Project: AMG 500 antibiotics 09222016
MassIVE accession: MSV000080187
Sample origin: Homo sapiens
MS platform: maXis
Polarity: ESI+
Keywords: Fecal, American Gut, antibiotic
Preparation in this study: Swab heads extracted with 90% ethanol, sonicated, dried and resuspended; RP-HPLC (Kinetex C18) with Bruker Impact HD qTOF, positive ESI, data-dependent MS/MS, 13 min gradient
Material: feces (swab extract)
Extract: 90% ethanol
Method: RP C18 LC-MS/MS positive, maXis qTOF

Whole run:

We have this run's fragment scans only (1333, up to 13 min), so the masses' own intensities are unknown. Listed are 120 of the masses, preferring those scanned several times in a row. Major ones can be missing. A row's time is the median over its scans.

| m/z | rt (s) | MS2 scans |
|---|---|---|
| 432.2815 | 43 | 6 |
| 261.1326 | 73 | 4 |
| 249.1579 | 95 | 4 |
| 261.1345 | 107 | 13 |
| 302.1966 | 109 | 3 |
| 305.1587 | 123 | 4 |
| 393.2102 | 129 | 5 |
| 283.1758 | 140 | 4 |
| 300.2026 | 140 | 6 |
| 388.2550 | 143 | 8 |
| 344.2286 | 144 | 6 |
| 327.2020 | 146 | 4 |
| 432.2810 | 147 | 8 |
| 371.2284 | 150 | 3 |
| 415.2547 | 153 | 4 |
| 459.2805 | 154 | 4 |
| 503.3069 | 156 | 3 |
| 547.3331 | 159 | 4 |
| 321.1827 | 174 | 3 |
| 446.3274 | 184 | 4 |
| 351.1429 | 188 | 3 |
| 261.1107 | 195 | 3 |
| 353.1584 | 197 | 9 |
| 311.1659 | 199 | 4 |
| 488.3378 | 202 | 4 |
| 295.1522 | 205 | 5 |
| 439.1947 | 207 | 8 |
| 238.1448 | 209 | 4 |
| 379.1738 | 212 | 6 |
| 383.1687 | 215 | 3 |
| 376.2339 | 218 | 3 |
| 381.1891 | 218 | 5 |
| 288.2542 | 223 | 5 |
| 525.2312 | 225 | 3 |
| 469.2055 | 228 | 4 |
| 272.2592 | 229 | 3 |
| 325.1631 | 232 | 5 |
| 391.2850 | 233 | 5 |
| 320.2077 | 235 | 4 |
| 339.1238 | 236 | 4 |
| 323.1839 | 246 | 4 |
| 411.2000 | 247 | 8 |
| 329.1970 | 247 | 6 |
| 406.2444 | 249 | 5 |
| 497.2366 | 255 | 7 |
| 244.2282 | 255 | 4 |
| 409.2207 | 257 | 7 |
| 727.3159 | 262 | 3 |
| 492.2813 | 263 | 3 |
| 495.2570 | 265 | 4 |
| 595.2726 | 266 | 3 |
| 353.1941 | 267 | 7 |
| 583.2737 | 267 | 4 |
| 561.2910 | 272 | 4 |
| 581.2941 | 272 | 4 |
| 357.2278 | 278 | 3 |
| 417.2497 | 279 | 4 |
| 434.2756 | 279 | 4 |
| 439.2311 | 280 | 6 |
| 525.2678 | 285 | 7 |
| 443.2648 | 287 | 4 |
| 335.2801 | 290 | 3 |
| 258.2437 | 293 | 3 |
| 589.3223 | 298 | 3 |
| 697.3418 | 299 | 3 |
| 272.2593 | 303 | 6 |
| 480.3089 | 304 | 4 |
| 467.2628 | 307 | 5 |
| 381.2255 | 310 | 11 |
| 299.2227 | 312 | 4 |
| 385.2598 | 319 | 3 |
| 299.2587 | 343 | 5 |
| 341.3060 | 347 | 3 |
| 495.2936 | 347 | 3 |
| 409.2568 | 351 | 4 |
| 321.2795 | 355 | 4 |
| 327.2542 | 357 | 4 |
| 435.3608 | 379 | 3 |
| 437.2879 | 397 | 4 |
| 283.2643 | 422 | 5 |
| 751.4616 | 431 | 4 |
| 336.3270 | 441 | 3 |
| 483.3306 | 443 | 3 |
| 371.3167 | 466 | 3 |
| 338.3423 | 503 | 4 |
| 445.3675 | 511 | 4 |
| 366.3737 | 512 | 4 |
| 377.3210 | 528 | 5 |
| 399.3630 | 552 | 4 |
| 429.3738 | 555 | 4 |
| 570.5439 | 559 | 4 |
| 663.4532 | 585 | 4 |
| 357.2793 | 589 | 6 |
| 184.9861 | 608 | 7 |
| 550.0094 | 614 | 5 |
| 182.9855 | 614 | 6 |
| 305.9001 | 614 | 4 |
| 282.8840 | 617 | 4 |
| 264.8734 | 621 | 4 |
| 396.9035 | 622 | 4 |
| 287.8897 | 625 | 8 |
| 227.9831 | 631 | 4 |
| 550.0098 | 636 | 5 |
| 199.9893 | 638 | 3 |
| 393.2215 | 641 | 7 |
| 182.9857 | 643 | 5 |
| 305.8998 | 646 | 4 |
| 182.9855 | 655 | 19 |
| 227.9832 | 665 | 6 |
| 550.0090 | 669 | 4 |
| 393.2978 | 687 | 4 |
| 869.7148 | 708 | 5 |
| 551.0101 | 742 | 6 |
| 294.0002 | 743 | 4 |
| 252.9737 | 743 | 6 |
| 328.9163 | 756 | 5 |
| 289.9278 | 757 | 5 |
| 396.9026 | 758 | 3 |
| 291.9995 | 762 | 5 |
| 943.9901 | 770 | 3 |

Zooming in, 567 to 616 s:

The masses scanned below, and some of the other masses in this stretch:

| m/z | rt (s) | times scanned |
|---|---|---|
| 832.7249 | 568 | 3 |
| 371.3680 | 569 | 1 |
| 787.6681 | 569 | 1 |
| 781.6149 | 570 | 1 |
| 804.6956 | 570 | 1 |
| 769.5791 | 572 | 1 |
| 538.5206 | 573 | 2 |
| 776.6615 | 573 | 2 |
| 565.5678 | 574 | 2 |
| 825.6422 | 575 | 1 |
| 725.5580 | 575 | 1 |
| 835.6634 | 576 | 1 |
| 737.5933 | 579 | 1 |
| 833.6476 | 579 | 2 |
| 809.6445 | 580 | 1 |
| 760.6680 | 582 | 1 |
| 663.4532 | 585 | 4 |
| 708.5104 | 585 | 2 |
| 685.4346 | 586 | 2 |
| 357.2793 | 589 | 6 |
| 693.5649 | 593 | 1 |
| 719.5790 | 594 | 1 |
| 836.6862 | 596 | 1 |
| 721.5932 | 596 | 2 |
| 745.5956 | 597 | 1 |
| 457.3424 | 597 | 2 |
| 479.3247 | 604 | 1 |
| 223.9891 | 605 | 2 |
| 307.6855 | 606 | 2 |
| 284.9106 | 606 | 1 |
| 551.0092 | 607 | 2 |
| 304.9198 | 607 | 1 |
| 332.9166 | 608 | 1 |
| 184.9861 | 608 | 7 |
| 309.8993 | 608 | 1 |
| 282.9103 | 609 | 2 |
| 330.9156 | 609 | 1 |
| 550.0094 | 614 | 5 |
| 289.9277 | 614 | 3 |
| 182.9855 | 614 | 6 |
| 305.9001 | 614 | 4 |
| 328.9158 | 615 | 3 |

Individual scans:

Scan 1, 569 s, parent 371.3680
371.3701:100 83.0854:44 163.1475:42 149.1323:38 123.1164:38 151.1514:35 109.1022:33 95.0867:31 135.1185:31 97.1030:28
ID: Small ions: 163.1475 C12H19+, 149.1323 C11H17+, 123.1164 C9H15+, 83.0854 C6H11+. No formula scored well. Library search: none.

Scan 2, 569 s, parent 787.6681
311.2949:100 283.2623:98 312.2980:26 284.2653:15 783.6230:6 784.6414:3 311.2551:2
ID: [M+H]+ of C46H90O9; a weak lead is CCCCCCCCCCCCCCCCCC(=O)OCCOCCOCCOCCOCCOCCOC(=O)CCCCCCCCCCCCCCC or something close to it. (p = 0.65).
Fragment ions:
- 283.2623 = C18H35O2+
- 311.2949 = C20H39O2+

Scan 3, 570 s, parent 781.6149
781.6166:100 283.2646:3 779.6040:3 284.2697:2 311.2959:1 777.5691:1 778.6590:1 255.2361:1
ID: Ion C44H86NaO9+, likely [M+Na]+ of C44H86O9; structure open. (p = 0.75).
Fragment ions:
- 283.2646 = C18H35O2+
- 311.2959 = C20H39O2+
- 781.6166 = precursor
Possible structures for C44H86O9 [M+Na]+ (probability):
- CCCCCCCCCCCCCCCC(=O)OCCOCCOCCOCCOCCOCCOC(=O)CCCCCCCCCCCCCCC: 0.28
- something else: 0.72

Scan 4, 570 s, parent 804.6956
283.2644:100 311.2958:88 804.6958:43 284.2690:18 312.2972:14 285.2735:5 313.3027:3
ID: Elutes with scan 2, and together they fit one molecule, C46H90O9, as [M+H]+ there and [M+NH4]+ here. [M+NH4]+ of C46H90O9; probably CCCCCCCCCCCCCCCCCC(=O)OCCOCCOCCOCCOCCOCCOC(=O)CCCCCCCCCCCCCCC or a near isomer. (p = 0.73).
Fragment ions:
- 283.2644 = C18H35O2+
- 311.2958 = C20H39O2+
- 804.6958 = precursor

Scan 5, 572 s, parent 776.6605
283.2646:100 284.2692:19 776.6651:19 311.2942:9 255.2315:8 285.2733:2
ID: Appears at about the same time as scan 3, and together they fit one molecule, C44H86O9, as [M+Na]+ there and [M+NH4]+ here. The ion is then C44H90NO9+.
Fragment ions:
- 255.2315 = C16H31O2+
- 283.2646 = C18H35O2+
- 311.2942 = C20H39O2+
- 776.6651 = precursor

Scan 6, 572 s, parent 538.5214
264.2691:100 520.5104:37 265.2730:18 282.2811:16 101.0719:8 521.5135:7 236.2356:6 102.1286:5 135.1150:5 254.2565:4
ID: Cer 18:1;O2/16:0, C34H67NO3, [M+H]+; ceramide by its class-specific fragments.
Fragment ions:
- 102.1286 = C6H16N+
- 264.2691 = C18H34N+
- 520.5104 = C34H66NO2+ loss of H2O

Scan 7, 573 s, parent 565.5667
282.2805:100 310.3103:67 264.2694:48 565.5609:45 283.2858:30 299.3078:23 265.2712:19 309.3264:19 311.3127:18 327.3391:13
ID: [M+H]+ of C36H72N2O2; a weak lead is N-[2-(hexadecanoylamino)ethyl]octadecanamide, CCCCCCCCCCCCCCCCCC(=O)NCCNC(=O)CCCCCCCCCCCCCCC or something close to it. (p = 0.63).
Fragment ions:
- 264.2694 = C18H34N+
- 282.2805 = C18H36NO+
- 309.3264 = C20H41N2+
- 310.3103 = C20H40NO+
- 565.5609 = precursor

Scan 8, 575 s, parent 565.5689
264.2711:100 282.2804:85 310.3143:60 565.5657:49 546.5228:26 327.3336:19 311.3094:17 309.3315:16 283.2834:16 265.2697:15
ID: Tentative composition C36H73N2O2+. This scan alone may not settle the call.

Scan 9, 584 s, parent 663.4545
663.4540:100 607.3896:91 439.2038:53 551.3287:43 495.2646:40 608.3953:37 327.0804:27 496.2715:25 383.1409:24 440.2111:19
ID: Putatively Tris(2,4-di-tert-butylphenyl)phosphate (C42H63O4P, [M+H]+): CC(C)(C)c1ccc(OP(=O)(Oc2ccc(C(C)(C)C)cc2C(C)(C)C)Oc2ccc(C(C)(C)C)cc2C(C)(C)C)c(C(C)(C)C)c1 A positional isomer or stereoisomer could give the same spectrum. Belongs to Organic phosphoric acids and derivatives.
Fragment ions:
- 383.1409 = C22H24O4P+
- 439.2038 = C26H32O4P+
- 440.2111 = C26H33O4P+•
- 495.2646 = C30H40O4P+
- 496.2715 = C30H41O4P+•
- 551.3287 = C34H48O4P+
- 607.3896 = C38H56O4P+ loss of C4H8
- 663.4540 = precursor

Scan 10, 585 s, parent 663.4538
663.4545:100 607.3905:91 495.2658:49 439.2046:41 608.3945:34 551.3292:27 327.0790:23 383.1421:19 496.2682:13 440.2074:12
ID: [M+H]+, C42H63O4P, CC(C)(C)c1ccc(OP(=O)(Oc2ccc(C(C)(C)C)cc2C(C)(C)C)Oc2ccc(C(C)(C)C)cc2C(C)(C)C)c(C(C)(C)C)c1, Tris(2,4-di-tert-butylphenyl)phosphate [level 2] Stereochemistry is not determined. Class: Organic phosphoric acids and derivatives.
Fragment ions:
- 383.1421 = C22H24O4P+
- 439.2046 = C26H32O4P+
- 495.2658 = C30H40O4P+
- 551.3292 = C34H48O4P+
- 607.3905 = C38H56O4P+ loss of C4H8

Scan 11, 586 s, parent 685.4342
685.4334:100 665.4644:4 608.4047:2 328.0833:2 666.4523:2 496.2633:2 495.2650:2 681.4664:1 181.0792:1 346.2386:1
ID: Appears at about the same time as scan 9, and the two masses fit one molecule, C42H63O4P, as [M+H]+ there and [M+Na]+ here. That would make the ion C42H63NaO4P+.

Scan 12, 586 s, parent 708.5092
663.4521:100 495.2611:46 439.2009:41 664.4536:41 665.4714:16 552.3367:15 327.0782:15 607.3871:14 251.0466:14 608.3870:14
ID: Losses from the precursor: C2H7N to 663.4521. No formula scored well. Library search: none.

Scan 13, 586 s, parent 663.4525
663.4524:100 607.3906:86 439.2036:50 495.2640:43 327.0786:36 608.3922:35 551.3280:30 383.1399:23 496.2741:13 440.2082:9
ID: Putatively Tris(2,4-di-tert-butylphenyl)phosphate (C42H63O4P, [M+H]+): CC(C)(C)c1ccc(OP(=O)(Oc2ccc(C(C)(C)C)cc2C(C)(C)C)Oc2ccc(C(C)(C)C)cc2C(C)(C)C)c(C(C)(C)C)c1. Belongs to Organic phosphoric acids and derivatives.
Fragment ions:
- 327.0786 = C18H16O4P+
- 383.1399 = C22H24O4P+
- 439.2036 = C26H32O4P+
- 495.2640 = C30H40O4P+
- 496.2741 = C30H41O4P+•
- 551.3280 = C34H48O4P+
- 607.3906 = C38H56O4P+ loss of C4H8

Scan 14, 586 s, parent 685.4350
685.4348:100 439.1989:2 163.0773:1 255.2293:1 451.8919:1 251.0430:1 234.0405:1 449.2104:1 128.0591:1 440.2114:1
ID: Appears at about the same time as scan 9, and together they fit one molecule, C42H63O4P, as [M+H]+ there and [M+Na]+ here. So this ion is probably C42H63NaO4P+.

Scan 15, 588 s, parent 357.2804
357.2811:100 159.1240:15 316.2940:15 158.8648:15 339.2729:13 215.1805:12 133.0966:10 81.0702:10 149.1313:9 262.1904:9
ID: Tentative composition C24H37O2+. This scan alone may not settle the call.

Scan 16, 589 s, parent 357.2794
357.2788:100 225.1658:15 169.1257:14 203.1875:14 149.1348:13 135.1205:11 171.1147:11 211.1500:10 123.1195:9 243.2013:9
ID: Tentative composition C24H37O2+.

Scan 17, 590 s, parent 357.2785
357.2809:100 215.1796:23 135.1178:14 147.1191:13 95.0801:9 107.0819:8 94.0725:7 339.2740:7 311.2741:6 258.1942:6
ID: Tentative composition C24H37O2+. This scan alone may not settle the call.

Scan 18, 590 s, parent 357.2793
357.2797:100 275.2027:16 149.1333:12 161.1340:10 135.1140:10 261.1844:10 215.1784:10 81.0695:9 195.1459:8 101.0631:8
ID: Tentative composition C24H37O2+.

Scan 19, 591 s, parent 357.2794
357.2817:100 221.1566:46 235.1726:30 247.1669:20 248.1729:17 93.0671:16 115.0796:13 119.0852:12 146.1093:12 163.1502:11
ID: Small ions: 119.0852 C9H11+. No formula scored well. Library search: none.

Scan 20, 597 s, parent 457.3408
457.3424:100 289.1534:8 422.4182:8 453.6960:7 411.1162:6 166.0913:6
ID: Tentative composition C28H45N2O3+. This scan alone may not settle the call.

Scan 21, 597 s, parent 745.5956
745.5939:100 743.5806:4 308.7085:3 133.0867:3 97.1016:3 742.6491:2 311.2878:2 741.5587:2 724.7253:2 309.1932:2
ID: Tentative composition C44H82NaO7+. Another ion of the same compound would help confirm this.

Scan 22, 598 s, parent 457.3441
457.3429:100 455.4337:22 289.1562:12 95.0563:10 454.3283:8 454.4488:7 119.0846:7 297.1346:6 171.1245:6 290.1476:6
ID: Tentative composition C28H45N2O3+. This scan alone may not settle the call.

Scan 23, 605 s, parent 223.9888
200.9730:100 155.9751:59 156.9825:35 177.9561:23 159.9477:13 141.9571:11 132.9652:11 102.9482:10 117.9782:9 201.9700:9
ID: Likely inorganic or metal-containing ion. (p = 0.80)

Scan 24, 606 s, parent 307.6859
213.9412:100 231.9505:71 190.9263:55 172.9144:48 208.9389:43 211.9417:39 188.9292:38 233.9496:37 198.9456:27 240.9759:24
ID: Likely inorganic or metal-containing ion. (p = 0.65)

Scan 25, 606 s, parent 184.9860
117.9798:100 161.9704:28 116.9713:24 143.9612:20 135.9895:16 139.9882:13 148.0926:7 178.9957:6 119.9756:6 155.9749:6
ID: Likely inorganic or metal-containing ion. (p = 0.80)

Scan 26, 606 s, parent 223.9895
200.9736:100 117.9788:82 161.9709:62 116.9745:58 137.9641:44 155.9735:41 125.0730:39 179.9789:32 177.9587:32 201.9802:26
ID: Likely inorganic or metal-containing ion. (p = 0.65)

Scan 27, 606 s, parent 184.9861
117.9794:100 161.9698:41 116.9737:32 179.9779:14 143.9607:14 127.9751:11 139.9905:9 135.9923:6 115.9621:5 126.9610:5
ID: Likely inorganic or metal-containing ion. (p = 0.80)

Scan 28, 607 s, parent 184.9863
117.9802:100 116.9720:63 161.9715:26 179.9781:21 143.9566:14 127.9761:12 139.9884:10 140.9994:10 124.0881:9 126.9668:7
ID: Likely inorganic or metal-containing ion. (p = 0.80)

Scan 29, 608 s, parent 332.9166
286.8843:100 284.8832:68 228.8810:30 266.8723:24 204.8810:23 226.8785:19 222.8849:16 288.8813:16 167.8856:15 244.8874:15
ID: Likely inorganic or metal-containing ion. (p = 0.80)

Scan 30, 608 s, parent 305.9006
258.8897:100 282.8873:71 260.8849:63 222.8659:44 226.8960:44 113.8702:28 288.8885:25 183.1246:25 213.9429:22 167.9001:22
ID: Likely inorganic or metal-containing ion. (p = 0.65)

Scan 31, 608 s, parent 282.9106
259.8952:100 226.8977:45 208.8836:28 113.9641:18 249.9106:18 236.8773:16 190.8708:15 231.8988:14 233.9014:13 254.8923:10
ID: Likely inorganic or metal-containing ion. (p = 0.65)

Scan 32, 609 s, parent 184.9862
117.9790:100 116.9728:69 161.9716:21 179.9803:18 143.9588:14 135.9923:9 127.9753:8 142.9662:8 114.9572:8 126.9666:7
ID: Likely inorganic or metal-containing ion. (p = 0.80)

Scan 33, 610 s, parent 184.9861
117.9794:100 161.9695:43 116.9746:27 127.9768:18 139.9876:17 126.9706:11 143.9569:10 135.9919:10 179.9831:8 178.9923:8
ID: Likely inorganic or metal-containing ion. (p = 0.80)

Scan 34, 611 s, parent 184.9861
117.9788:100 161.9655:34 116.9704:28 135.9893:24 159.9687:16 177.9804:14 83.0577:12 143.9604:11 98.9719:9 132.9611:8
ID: Likely inorganic or metal-containing ion. (p = 0.80)

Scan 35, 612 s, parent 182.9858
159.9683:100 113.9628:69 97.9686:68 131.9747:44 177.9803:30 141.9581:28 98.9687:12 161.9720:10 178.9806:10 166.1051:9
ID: Likely inorganic or metal-containing ion. (p = 0.80)

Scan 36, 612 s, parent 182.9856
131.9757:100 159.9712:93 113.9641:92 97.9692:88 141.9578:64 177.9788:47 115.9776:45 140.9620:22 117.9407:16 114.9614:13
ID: Likely inorganic or metal-containing ion. (p = 0.80)

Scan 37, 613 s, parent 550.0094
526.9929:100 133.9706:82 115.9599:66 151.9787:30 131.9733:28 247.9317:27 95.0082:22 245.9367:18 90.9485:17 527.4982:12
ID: Likely inorganic or metal-containing ion. (p = 0.80)

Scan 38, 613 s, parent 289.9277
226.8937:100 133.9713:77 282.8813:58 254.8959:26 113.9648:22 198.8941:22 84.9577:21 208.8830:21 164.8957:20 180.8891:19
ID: Likely inorganic or metal-containing ion. (p = 0.65)

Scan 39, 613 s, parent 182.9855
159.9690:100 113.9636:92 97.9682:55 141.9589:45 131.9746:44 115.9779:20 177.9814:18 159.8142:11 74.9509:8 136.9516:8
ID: Likely inorganic or metal-containing ion. (p = 0.80)

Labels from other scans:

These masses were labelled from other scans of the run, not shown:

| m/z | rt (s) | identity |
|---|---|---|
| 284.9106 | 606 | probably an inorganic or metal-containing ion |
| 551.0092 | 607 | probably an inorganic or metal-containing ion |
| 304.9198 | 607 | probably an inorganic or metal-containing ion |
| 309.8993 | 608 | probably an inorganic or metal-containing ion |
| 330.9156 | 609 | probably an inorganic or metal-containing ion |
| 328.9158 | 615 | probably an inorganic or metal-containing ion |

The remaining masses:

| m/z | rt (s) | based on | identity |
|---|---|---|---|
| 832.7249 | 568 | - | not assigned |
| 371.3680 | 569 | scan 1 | not assigned |
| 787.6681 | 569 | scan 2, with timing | probably [M+H]+ of the molecule that gives 804.6956 (C46H90O9), usually a lab contaminant |
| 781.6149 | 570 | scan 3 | probably C44H86O9 [M+Na]+ |
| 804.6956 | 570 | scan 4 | likely CCCCCCCCCCCCCCCCCC(=O)OCCOCCOCCOCCOCCOCCOC(=O)CCCCCCCCCCCCCCC or an isomer, C46H90O9 [M+NH4]+, usually a lab contaminant |
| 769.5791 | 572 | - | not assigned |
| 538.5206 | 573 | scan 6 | Cer 18:1;O2/16:0, C34H67NO3 [M+H]+ |
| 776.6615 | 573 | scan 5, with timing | probably [M+NH4]+ of the molecule that gives 781.6149 (C44H86O9) |
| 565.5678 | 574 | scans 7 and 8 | tentatively N-[2-(hexadecanoylamino)ethyl]octadecanamide or an isomer, C36H72N2O2 [M+H]+, usually a lab contaminant |
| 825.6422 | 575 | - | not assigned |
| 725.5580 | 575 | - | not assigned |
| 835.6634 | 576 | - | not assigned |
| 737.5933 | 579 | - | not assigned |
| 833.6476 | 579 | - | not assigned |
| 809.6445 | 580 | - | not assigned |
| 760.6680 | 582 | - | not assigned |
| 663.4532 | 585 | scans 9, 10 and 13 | putatively Tris(2,4-di-tert-butylphenyl)phosphate, C42H63O4P [M+H]+, usually a lab contaminant |
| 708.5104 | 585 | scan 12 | not assigned |
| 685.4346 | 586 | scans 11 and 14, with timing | probably [M+Na]+ of the molecule that gives 663.4532 (putatively Tris(2,4-di-tert-butylphenyl)phosphate), usually a lab contaminant |
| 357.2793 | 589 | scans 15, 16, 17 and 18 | tentatively C24H37O2+ |
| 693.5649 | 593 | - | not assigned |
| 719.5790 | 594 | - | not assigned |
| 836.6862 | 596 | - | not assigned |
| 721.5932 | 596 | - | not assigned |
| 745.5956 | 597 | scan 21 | tentatively C44H82NaO7+ |
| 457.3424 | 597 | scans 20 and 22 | tentatively C28H45N2O3+ |
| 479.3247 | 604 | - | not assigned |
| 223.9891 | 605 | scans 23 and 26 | probably an inorganic or metal-containing ion |
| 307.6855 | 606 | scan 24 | probably an inorganic or metal-containing ion |
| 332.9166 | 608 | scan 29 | probably an inorganic or metal-containing ion |
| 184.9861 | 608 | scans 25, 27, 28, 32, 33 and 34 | probably an inorganic or metal-containing ion |
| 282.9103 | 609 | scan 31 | probably an inorganic or metal-containing ion |
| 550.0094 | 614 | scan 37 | probably an inorganic or metal-containing ion |
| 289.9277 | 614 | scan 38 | probably an inorganic or metal-containing ion |
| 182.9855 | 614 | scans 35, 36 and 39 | probably an inorganic or metal-containing ion |
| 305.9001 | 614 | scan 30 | probably an inorganic or metal-containing ion |

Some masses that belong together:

- At 570 s, 2 masses probably come from one molecule, C44H86O9: 781.6149 [M+Na]+ and 776.6615 [M+NH4]+.
- At 570 s, 2 masses probably come from one molecule, likely CCCCCCCCCCCCCCCCCC(=O)OCCOCCOCCOCCOCCOCCOC(=O)CCCCCCCCCCCCCCC or an isomer (C46H90O9), usually a lab contaminant: 804.6956 [M+NH4]+ and 787.6681 [M+H]+.
- At 585 s, 2 masses probably come from one molecule, putatively Tris(2,4-di-tert-butylphenyl)phosphate (C42H63O4P), usually a lab contaminant: 663.4532 [M+H]+ and 685.4346 [M+Na]+.